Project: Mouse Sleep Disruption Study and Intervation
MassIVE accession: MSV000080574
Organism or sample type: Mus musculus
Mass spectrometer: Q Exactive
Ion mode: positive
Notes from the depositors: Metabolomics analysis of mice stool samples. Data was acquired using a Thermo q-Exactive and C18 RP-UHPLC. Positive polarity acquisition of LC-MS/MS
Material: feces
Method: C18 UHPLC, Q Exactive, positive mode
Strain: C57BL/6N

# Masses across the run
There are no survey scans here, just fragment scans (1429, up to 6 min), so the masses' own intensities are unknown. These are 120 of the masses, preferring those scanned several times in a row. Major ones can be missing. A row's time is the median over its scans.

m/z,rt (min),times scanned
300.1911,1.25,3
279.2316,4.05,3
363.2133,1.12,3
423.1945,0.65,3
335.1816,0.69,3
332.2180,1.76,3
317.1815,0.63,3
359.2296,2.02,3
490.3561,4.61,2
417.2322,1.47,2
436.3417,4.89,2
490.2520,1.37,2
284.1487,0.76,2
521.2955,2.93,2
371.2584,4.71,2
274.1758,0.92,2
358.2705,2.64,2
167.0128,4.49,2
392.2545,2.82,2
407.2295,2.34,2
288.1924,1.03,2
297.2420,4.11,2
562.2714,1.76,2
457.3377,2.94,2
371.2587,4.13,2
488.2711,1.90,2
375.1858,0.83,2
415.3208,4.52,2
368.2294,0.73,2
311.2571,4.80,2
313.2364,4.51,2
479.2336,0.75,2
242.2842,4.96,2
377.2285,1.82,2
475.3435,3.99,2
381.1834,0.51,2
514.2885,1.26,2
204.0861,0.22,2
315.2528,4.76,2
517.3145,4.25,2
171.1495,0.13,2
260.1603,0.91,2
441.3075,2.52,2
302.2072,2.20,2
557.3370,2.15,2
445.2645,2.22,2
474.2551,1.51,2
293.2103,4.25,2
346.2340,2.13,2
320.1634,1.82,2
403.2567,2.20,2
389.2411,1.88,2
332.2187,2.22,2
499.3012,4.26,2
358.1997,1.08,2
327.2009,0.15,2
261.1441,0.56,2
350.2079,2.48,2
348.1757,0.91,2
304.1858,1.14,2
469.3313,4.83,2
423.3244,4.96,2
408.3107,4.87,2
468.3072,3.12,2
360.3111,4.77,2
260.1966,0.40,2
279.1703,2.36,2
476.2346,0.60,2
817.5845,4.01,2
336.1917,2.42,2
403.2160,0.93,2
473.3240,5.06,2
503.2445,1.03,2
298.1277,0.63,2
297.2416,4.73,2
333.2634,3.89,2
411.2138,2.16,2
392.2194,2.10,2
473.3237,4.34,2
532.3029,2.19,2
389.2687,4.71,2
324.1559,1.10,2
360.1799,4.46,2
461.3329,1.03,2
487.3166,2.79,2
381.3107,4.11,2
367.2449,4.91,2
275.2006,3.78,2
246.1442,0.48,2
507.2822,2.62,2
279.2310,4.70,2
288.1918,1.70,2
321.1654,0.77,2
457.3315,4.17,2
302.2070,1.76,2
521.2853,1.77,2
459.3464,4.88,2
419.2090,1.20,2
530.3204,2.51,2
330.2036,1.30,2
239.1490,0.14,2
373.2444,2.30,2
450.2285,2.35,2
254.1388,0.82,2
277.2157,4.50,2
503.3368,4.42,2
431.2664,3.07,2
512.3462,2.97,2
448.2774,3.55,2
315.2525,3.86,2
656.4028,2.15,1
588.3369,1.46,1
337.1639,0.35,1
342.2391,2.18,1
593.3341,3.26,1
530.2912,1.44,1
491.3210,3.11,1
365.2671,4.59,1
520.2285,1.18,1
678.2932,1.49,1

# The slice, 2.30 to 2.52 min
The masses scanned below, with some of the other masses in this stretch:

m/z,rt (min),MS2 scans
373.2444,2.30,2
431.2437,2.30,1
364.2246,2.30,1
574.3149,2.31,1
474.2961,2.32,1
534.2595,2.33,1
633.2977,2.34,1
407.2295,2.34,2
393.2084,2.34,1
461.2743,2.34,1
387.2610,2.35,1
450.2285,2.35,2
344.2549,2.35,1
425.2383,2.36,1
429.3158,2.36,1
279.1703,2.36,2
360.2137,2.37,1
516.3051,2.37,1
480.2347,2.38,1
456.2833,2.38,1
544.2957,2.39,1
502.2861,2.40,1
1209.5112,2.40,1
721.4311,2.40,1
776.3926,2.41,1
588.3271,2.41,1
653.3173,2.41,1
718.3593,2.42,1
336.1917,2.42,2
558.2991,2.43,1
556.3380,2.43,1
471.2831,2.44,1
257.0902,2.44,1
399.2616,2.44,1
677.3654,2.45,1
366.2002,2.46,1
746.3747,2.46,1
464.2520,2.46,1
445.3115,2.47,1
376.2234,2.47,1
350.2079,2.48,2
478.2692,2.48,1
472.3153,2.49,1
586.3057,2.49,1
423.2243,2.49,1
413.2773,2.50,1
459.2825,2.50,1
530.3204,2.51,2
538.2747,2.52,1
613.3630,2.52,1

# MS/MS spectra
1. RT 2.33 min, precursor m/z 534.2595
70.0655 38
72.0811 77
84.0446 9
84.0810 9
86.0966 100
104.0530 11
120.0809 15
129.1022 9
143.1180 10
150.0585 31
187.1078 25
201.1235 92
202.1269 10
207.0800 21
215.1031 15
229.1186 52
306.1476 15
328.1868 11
Ion C22H40N5O8S+, likely [M+H]+ of C22H39N5O8S; structure open. Class: Polypeptides.
Annotated peaks:
  328.1868 = C15H26N3O5+
  229.1186 = C10H17N2O4+
  215.1031 = C9H15N2O4+
  201.1235 = C9H17N2O3+
  187.1078 = C8H15N2O3+
  150.0585 = C5H12NO2S+
  143.1180 = C7H15N2O+
  104.0530 = C4H10NS+
  86.0966 = C5H12N+
  84.0810 = C5H10N+
  84.0446 = C4H6NO+
  72.0811 = C4H10N+
  70.0655 = C4H8N+

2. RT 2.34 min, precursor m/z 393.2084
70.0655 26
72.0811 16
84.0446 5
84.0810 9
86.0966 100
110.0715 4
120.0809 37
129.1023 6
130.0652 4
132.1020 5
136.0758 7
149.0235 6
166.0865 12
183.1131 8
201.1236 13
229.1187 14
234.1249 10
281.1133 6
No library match. No formula scored well. Fragments with one fitting formula: 86.0966 C5H12N+, 84.0810 C5H10N+, 72.0811 C4H10N+, 70.0655 C4H8N+. Possible markers: 86.0966 (leucine or isoleucine immonium), 70.0655 (proline immonium).

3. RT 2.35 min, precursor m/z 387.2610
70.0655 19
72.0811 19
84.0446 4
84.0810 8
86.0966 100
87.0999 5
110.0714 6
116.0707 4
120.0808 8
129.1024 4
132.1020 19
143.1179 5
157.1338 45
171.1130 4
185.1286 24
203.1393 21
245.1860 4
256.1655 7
Ion C18H35N4O5+, likely [M+H]+ of C18H34N4O5; structure open.
Annotated peaks:
  256.1655 = C12H22N3O3+ loss of C6H13NO2
  245.1860 = C12H25N2O3+ loss of C6H10N2O2
  203.1393 = C9H19N2O3+ loss of C9H16N2O2
  185.1286 = C9H17N2O2+
  157.1338 = C8H17N2O+
  143.1179 = C7H15N2O+
  132.1020 = C6H14NO2+
  110.0714 = C5H8N3+
  86.0966 = C5H12N+
  84.0810 = C5H10N+
  72.0811 = C4H10N+
  70.0655 = C4H8N+
Candidates for C18H34N4O5 [M+H]+, with the chance of each:
  CCC(C)C(N)C(=O)NC(C)C(=O)NC(C)C(=O)NC(C(=O)O)C(C)CC: 9%
  CCC(C)C(NC(=O)C(NC(=O)C(C)NC(=O)C(C)N)C(C)CC)C(=O)O: 6%
  CCC(C)C(NC(=O)C(C)NC(=O)C(C)NC(=O)C(N)CC(C)C)C(=O)O (in silico): 3%
  something else: 82%

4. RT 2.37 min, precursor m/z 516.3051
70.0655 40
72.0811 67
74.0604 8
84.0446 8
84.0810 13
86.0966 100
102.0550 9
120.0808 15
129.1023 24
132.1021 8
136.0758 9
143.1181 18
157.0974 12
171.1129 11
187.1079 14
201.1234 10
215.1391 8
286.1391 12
Ion C23H42N5O8+, likely [M+H]+ of C23H41N5O8; structure open.
Annotated peaks:
  286.1391 = C12H20N3O5+
  215.1391 = C10H19N2O3+
  201.1234 = C9H17N2O3+
  187.1079 = C8H15N2O3+
  171.1129 = C8H15N2O2+
  157.0974 = C7H13N2O2+
  143.1181 = C7H15N2O+
  136.0758 = C8H10NO+
  132.1021 = C6H14NO2+
  102.0550 = C4H8NO2+
  86.0966 = C5H12N+
  84.0810 = C5H10N+
  84.0446 = C4H6NO+
  74.0604 = C3H8NO+
  72.0811 = C4H10N+
  70.0655 = C4H8N+

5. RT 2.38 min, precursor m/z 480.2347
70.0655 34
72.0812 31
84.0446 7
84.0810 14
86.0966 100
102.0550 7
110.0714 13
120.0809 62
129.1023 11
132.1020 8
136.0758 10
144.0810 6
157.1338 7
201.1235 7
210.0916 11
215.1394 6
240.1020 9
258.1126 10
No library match. Formula candidates: C23H34N3O8+, score 0.10. Fragments with one fitting formula: 157.1338 C8H17N2O+, 144.0810 C10H10N+, 102.0550 C4H8NO2+, 86.0966 C5H12N+, 84.0810 C5H10N+, 84.0446 C4H6NO+, 72.0812 C4H10N+, 70.0655 C4H8N+. Possible markers: 86.0966 (leucine or isoleucine immonium), 70.0655 (proline immonium).

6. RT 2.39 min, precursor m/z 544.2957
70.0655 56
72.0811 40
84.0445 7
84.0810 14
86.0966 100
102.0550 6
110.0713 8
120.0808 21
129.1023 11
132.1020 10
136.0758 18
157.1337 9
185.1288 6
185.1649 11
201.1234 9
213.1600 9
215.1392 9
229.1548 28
Tentative composition C24H42N5O9+.
Annotated peaks:
  229.1548 = C11H21N2O3+
  215.1392 = C10H19N2O3+
  213.1600 = C11H21N2O2+
  201.1234 = C9H17N2O3+
  185.1649 = C10H21N2O+
  185.1288 = C9H17N2O2+
  157.1337 = C8H17N2O+
  136.0758 = C8H10NO+
  132.1020 = C6H14NO2+
  110.0713 = C5H8N3+
  102.0550 = C4H8NO2+
  86.0966 = C5H12N+
  84.0810 = C5H10N+
  84.0445 = C4H6NO+
  72.0811 = C4H10N+
  70.0655 = C4H8N+

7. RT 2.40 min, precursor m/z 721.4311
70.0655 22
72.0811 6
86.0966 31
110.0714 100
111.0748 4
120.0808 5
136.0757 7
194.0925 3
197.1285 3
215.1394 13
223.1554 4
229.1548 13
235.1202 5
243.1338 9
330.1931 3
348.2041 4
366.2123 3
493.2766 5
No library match. No formula scored well. Fragments with one fitting formula: 86.0966 C5H12N+, 72.0811 C4H10N+, 70.0655 C4H8N+. Possible markers: 86.0966 (leucine or isoleucine immonium), 70.0655 (proline immonium).

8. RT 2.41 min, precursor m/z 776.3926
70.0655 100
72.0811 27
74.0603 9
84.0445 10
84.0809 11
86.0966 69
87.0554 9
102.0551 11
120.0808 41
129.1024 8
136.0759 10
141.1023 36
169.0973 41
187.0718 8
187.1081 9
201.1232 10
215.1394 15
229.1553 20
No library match. No formula scored well. Fragments with one fitting formula: 136.0759 C8H10NO+, 102.0551 C4H8NO2+, 87.0554 C3H7N2O+, 86.0966 C5H12N+, 84.0809 C5H10N+, 84.0445 C4H6NO+, 74.0603 C3H8NO+, 72.0811 C4H10N+, 70.0655 C4H8N+. Possible markers: 86.0966 (leucine or isoleucine immonium), 70.0655 (proline immonium).

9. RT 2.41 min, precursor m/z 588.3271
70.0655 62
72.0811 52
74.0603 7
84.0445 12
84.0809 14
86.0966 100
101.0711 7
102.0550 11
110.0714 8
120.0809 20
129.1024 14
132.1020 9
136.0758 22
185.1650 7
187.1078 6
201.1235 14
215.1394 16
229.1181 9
Tentative composition C26H46N5O10+. A better scan would help confirm this.
Annotated peaks:
  229.1181 = C10H17N2O4+
  215.1394 = C10H19N2O3+
  201.1235 = C9H17N2O3+
  187.1078 = C8H15N2O3+
  185.1650 = C10H21N2O+
  136.0758 = C8H10NO+
  132.1020 = C6H14NO2+
  110.0714 = C5H8N3+
  102.0550 = C4H8NO2+
  101.0711 = C4H9N2O+
  86.0966 = C5H12N+
  84.0809 = C5H10N+
  84.0445 = C4H6NO+
  74.0603 = C3H8NO+
  72.0811 = C4H10N+
  70.0655 = C4H8N+

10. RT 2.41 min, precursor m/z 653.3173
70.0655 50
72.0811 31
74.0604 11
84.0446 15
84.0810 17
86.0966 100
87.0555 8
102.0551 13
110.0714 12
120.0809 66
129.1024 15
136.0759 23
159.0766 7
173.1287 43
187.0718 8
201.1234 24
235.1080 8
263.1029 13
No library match. No formula scored well. Fragments with one fitting formula: 159.0766 C6H11N2O3+, 136.0759 C8H10NO+, 102.0551 C4H8NO2+, 87.0555 C3H7N2O+, 86.0966 C5H12N+, 84.0810 C5H10N+, 84.0446 C4H6NO+, 74.0604 C3H8NO+, 72.0811 C4H10N+, 70.0655 C4H8N+. Possible markers: 136.0759 (tyrosine immonium), 86.0966 (leucine or isoleucine immonium), 84.0810 (lysine or pipecolate immonium).

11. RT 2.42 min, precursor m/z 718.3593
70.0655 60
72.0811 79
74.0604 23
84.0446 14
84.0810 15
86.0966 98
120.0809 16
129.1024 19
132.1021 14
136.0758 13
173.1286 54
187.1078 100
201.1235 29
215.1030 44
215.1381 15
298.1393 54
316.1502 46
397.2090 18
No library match. No formula scored well. Fragments with one fitting formula: 86.0966 C5H12N+, 84.0810 C5H10N+, 84.0446 C4H6NO+, 74.0604 C3H8NO+, 72.0811 C4H10N+, 70.0655 C4H8N+. Possible markers: 86.0966 (leucine or isoleucine immonium), 84.0810 (lysine or pipecolate immonium), 70.0655 (proline immonium).

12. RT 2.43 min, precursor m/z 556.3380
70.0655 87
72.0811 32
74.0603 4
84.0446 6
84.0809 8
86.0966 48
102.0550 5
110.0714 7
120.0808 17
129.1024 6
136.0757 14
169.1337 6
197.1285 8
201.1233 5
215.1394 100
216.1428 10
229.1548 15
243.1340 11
Tentative composition C26H46N5O8+.
Annotated peaks:
  243.1340 = C11H19N2O4+
  229.1548 = C11H21N2O3+
  215.1394 = C10H19N2O3+
  201.1233 = C9H17N2O3+
  197.1285 = C10H17N2O2+
  169.1337 = C9H17N2O+
  136.0757 = C8H10NO+
  110.0714 = C5H8N3+
  102.0550 = C4H8NO2+
  86.0966 = C5H12N+
  84.0809 = C5H10N+
  84.0446 = C4H6NO+
  72.0811 = C4H10N+
  70.0655 = C4H8N+

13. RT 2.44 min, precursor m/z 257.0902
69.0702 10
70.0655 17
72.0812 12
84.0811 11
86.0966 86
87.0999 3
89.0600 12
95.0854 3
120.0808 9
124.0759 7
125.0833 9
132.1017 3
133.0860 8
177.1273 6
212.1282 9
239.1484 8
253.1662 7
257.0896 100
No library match. Formula candidates: C7H18N2O6P+, score 0.13. Fragments with one fitting formula: 124.0759 C7H10NO+, 89.0600 C4H9O2+, 86.0966 C5H12N+, 84.0811 C5H10N+, 72.0812 C4H10N+, 70.0655 C4H8N+, 69.0702 C5H9+. Possible markers: 86.0966 (leucine or isoleucine immonium), 70.0655 (proline immonium).

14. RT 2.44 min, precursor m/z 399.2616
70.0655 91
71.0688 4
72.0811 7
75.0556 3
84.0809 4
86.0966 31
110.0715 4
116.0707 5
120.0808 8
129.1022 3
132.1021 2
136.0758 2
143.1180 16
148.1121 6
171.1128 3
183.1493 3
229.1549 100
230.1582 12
Tentatively CCC(C)C(NC(=O)C1CCCN1C(=O)C(NC(=O)C(C)N)C(C)C)C(=O)O or a related isomer (C19H34N4O5, [M+H]+).
Annotated peaks:
  229.1549 = C11H21N2O3+ loss of C8H14N2O2
  148.1121 = C10H14N+
  143.1180 = C7H15N2O+
  116.0707 = C5H10NO2+
  110.0715 = C5H8N3+
  86.0966 = C5H12N+
  84.0809 = C5H10N+
  72.0811 = C4H10N+
  70.0655 = C4H8N+
Candidates for C19H34N4O5 [M+H]+, with the chance of each:
  CCC(C)C(NC(=O)C1CCCN1C(=O)C(NC(=O)C(C)N)C(C)C)C(=O)O: 36%
  CC(C)CC(NC(=O)C1CCCN1C(=O)C(NC(=O)C(C)N)C(C)C)C(=O)O (in silico): 3%
  something else: 61%

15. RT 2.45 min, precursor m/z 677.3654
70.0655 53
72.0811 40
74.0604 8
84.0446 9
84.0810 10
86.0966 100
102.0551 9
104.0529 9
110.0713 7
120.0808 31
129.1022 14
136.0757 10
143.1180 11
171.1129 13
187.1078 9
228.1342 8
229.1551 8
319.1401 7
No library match. No formula scored well. Fragments with one fitting formula: 102.0551 C4H8NO2+, 86.0966 C5H12N+, 84.0810 C5H10N+, 84.0446 C4H6NO+, 74.0604 C3H8NO+, 72.0811 C4H10N+, 70.0655 C4H8N+. Possible markers: 86.0966 (leucine or isoleucine immonium), 70.0655 (proline immonium).

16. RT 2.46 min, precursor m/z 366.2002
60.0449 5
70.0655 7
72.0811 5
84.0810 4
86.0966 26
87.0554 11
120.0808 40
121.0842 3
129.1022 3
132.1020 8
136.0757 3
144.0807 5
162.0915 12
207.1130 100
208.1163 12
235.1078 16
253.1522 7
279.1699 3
Ion C18H28N3O5+, likely [M+H]+ of C18H27N3O5; structure open. Class: Polypeptides.
Annotated peaks:
  235.1078 = C12H15N2O3+ loss of C6H13NO2
  207.1130 = C11H15N2O2+ loss of C7H13NO3
  162.0915 = C10H12NO+
  144.0807 = C10H10N+
  132.1020 = C6H14NO2+
  87.0554 = C3H7N2O+
  86.0966 = C5H12N+
  84.0810 = C5H10N+
  72.0811 = C4H10N+
  70.0655 = C4H8N+
  60.0449 = C2H6NO+
Candidates for C18H27N3O5 [M+H]+, with the chance of each:
  Ser-Phe-Ile, CCC(C)C(NC(=O)C(Cc1ccccc1)NC(=O)C(N)CO)C(=O)O: 17%
  something else: 83%

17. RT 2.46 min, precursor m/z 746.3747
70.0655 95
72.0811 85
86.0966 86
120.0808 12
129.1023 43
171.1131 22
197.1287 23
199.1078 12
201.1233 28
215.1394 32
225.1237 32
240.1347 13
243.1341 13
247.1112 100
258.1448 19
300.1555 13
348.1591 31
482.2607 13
Tentative composition C32H56N7O11S+.
Annotated peaks:
  258.1448 = C11H20N3O4+
  240.1347 = C11H18N3O3+
  225.1237 = C11H17N2O3+
  215.1394 = C10H19N2O3+
  201.1233 = C9H17N2O3+
  199.1078 = C9H15N2O3+
  197.1287 = C10H17N2O2+
  171.1131 = C8H15N2O2+
  86.0966 = C5H12N+
  72.0811 = C4H10N+
  70.0655 = C4H8N+

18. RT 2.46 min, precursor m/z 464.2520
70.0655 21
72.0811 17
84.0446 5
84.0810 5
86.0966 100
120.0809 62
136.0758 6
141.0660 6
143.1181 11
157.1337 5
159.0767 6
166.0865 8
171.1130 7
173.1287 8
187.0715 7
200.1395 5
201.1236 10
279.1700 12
Tentative composition C25H35N3NaO4+. Another ion of the same compound would help confirm this.
Annotated peaks:
  279.1700 = C15H23N2O3+ loss of C10H12NNaO
  201.1236 = C9H17N2O3+
  200.1395 = C9H18N3O2+
  187.0715 = C7H11N2O4+
  173.1287 = C8H17N2O2+
  171.1130 = C8H15N2O2+
  166.0865 = C9H12NO2+
  159.0767 = C6H11N2O3+
  157.1337 = C8H17N2O+
  143.1181 = C7H15N2O+
  141.0660 = C6H9N2O2+
  136.0758 = C8H10NO+
  86.0966 = C5H12N+
  84.0810 = C5H10N+
  84.0446 = C4H6NO+
  72.0811 = C4H10N+
  70.0655 = C4H8N+

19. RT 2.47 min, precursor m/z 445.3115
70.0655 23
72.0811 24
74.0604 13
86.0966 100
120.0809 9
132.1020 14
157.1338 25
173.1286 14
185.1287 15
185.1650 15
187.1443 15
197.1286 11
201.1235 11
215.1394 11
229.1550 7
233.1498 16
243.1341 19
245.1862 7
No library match. No formula scored well. Fragments with one fitting formula: 157.1338 C8H17N2O+, 86.0966 C5H12N+, 74.0604 C3H8NO+, 72.0811 C4H10N+, 70.0655 C4H8N+. Possible markers: 86.0966 (leucine or isoleucine immonium), 70.0655 (proline immonium).

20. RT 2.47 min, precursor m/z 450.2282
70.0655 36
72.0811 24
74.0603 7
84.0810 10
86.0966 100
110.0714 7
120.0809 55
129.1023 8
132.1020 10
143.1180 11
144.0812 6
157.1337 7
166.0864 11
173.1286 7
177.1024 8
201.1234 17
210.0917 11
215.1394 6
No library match. No formula scored well. Fragments with one fitting formula: 144.0812 C10H10N+, 86.0966 C5H12N+, 84.0810 C5H10N+, 74.0603 C3H8NO+, 72.0811 C4H10N+, 70.0655 C4H8N+. Possible markers: 86.0966 (leucine or isoleucine immonium), 70.0655 (proline immonium).

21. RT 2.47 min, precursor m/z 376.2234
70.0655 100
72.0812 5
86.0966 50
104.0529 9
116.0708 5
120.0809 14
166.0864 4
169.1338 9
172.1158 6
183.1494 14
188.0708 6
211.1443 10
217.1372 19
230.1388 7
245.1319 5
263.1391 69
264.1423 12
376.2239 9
Ion C20H30N3O4+, likely [M+H]+ of C20H29N3O4; structure open.
Annotated peaks:
  376.2239 = C20H30N3O4+ precursor
  263.1391 = C14H19N2O3+ loss of C6H11NO
  245.1319 = C19H17+
  230.1388 = C11H20NO4+ loss of C9H10N2
  211.1443 = C11H19N2O2+ loss of C9H11NO2
  188.0708 = C11H10NO2+ loss of C9H20N2O2
  183.1494 = C10H19N2O+ loss of C10H11NO3
  169.1338 = C9H17N2O+
  166.0864 = C9H12NO2+
  116.0708 = C5H10NO2+
  86.0966 = C5H12N+
  72.0812 = C4H10N+
  70.0655 = C4H8N+

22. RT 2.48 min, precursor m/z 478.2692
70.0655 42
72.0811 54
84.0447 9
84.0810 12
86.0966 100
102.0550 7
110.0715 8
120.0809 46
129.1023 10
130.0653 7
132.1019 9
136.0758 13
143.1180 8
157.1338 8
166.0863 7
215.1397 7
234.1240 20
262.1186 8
Ion C23H36N5O6+, likely [M+H]+ of C23H35N5O6; structure open. Class: Polypeptides. A better scan would help confirm this.
Annotated peaks:
  262.1186 = C13H16N3O3+
  234.1240 = C12H16N3O2+
  215.1397 = C10H19N2O3+
  166.0863 = C9H12NO2+
  157.1338 = C8H17N2O+
  143.1180 = C7H15N2O+
  136.0758 = C8H10NO+
  132.1019 = C6H14NO2+
  130.0653 = C9H8N+
  110.0715 = C5H8N3+
  102.0550 = C4H8NO2+
  86.0966 = C5H12N+
  84.0810 = C5H10N+
  84.0447 = C4H6NO+
  72.0811 = C4H10N+
  70.0655 = C4H8N+
Candidates for C23H35N5O6 [M+H]+, with the chance of each:
  CC(C)C(NC(=O)C(NC(=O)C(Cc1ccccc1)NC(=O)C(N)CC(N)=O)C(C)C)C(=O)O (in silico): 17%
  something else: 83%

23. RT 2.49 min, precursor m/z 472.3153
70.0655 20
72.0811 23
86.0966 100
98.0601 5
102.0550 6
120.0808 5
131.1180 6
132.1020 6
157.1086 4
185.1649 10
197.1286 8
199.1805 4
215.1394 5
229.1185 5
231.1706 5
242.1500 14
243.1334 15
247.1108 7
Tentative composition C22H42N5O6+.
Annotated peaks:
  243.1334 = C11H19N2O4+
  242.1500 = C11H20N3O3+
  231.1706 = C11H23N2O3+
  229.1185 = C10H17N2O4+
  215.1394 = C10H19N2O3+
  199.1805 = C11H23N2O+
  197.1286 = C10H17N2O2+
  185.1649 = C10H21N2O+
  157.1086 = C6H13N4O+
  132.1020 = C6H14NO2+
  131.1180 = C6H15N2O+
  102.0550 = C4H8NO2+
  98.0601 = C5H8NO+
  86.0966 = C5H12N+
  72.0811 = C4H10N+
  70.0655 = C4H8N+

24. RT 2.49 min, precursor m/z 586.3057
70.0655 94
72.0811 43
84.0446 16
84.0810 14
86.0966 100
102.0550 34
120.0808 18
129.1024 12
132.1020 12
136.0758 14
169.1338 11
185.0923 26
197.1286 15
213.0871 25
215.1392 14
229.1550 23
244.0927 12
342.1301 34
Tentatively CCC(C)C(NC(=O)C(CC(=O)O)NC(=O)C(NC(=O)C1CCCN1C(=O)C(N)CCC(=O)O)C(C)CC)C(=O)O or a related isomer (C26H43N5O10, [M+H]+). Class: Polypeptides.
Annotated peaks:
  342.1301 = C14H20N3O7+
  244.0927 = C9H14N3O5+
  229.1550 = C11H21N2O3+
  215.1392 = C10H19N2O3+
  213.0871 = C9H13N2O4+
  197.1286 = C10H17N2O2+
  185.0923 = C8H13N2O3+
  169.1338 = C9H17N2O+
  136.0758 = C8H10NO+
  132.1020 = C6H14NO2+
  102.0550 = C4H8NO2+
  86.0966 = C5H12N+
  84.0810 = C5H10N+
  84.0446 = C4H6NO+
  72.0811 = C4H10N+
  70.0655 = C4H8N+

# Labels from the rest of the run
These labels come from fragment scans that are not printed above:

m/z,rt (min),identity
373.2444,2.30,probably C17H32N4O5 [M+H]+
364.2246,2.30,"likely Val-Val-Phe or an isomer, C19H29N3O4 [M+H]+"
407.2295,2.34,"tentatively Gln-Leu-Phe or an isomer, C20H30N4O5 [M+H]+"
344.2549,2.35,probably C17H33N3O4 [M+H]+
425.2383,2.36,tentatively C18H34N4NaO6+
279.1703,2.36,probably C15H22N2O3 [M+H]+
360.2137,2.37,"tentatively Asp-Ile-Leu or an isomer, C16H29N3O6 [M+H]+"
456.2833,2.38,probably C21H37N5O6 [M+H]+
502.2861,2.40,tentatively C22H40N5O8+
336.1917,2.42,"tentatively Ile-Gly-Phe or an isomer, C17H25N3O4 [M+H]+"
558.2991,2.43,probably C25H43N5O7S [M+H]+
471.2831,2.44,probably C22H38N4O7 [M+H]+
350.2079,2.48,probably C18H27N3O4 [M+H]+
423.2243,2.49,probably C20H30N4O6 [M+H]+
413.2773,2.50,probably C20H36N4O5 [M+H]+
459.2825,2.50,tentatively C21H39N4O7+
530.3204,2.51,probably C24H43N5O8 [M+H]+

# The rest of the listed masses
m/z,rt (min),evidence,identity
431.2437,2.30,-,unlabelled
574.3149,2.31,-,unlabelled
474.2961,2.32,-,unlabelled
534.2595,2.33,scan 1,probably C22H39N5O8S [M+H]+
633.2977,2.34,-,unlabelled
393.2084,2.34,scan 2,unlabelled
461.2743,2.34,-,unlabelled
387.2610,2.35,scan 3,probably C18H34N4O5 [M+H]+
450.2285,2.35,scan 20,unlabelled
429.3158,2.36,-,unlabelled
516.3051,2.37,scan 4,probably C23H41N5O8 [M+H]+
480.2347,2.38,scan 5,unlabelled
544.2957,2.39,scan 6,tentatively C24H42N5O9+
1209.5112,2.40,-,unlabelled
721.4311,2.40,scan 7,unlabelled
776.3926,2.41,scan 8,unlabelled
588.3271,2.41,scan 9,tentatively C26H46N5O10+
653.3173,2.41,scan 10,unlabelled
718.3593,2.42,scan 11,unlabelled
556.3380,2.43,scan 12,tentatively C26H46N5O8+
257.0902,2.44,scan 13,unlabelled
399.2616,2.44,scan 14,"tentatively CCC(C)C(NC(=O)C1CCCN1C(=O)C(NC(=O)C(C)N)C(C)C)C(=O)O or an isomer, C19H34N4O5 [M+H]+"
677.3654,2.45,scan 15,unlabelled
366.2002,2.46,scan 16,probably C18H27N3O5 [M+H]+
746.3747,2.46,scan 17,tentatively C32H56N7O11S+
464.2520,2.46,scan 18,tentatively C25H35N3NaO4+
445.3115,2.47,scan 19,unlabelled
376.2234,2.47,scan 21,probably C20H29N3O4 [M+H]+
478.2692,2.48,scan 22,probably C23H35N5O6 [M+H]+
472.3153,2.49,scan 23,tentatively C22H42N5O6+
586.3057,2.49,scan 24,"tentatively CCC(C)C(NC(=O)C(CC(=O)O)NC(=O)C(NC(=O)C1CCCN1C(=O)C(N)CCC(=O)O)C(C)CC)C(=O)O or an isomer, C26H43N5O10 [M+H]+"
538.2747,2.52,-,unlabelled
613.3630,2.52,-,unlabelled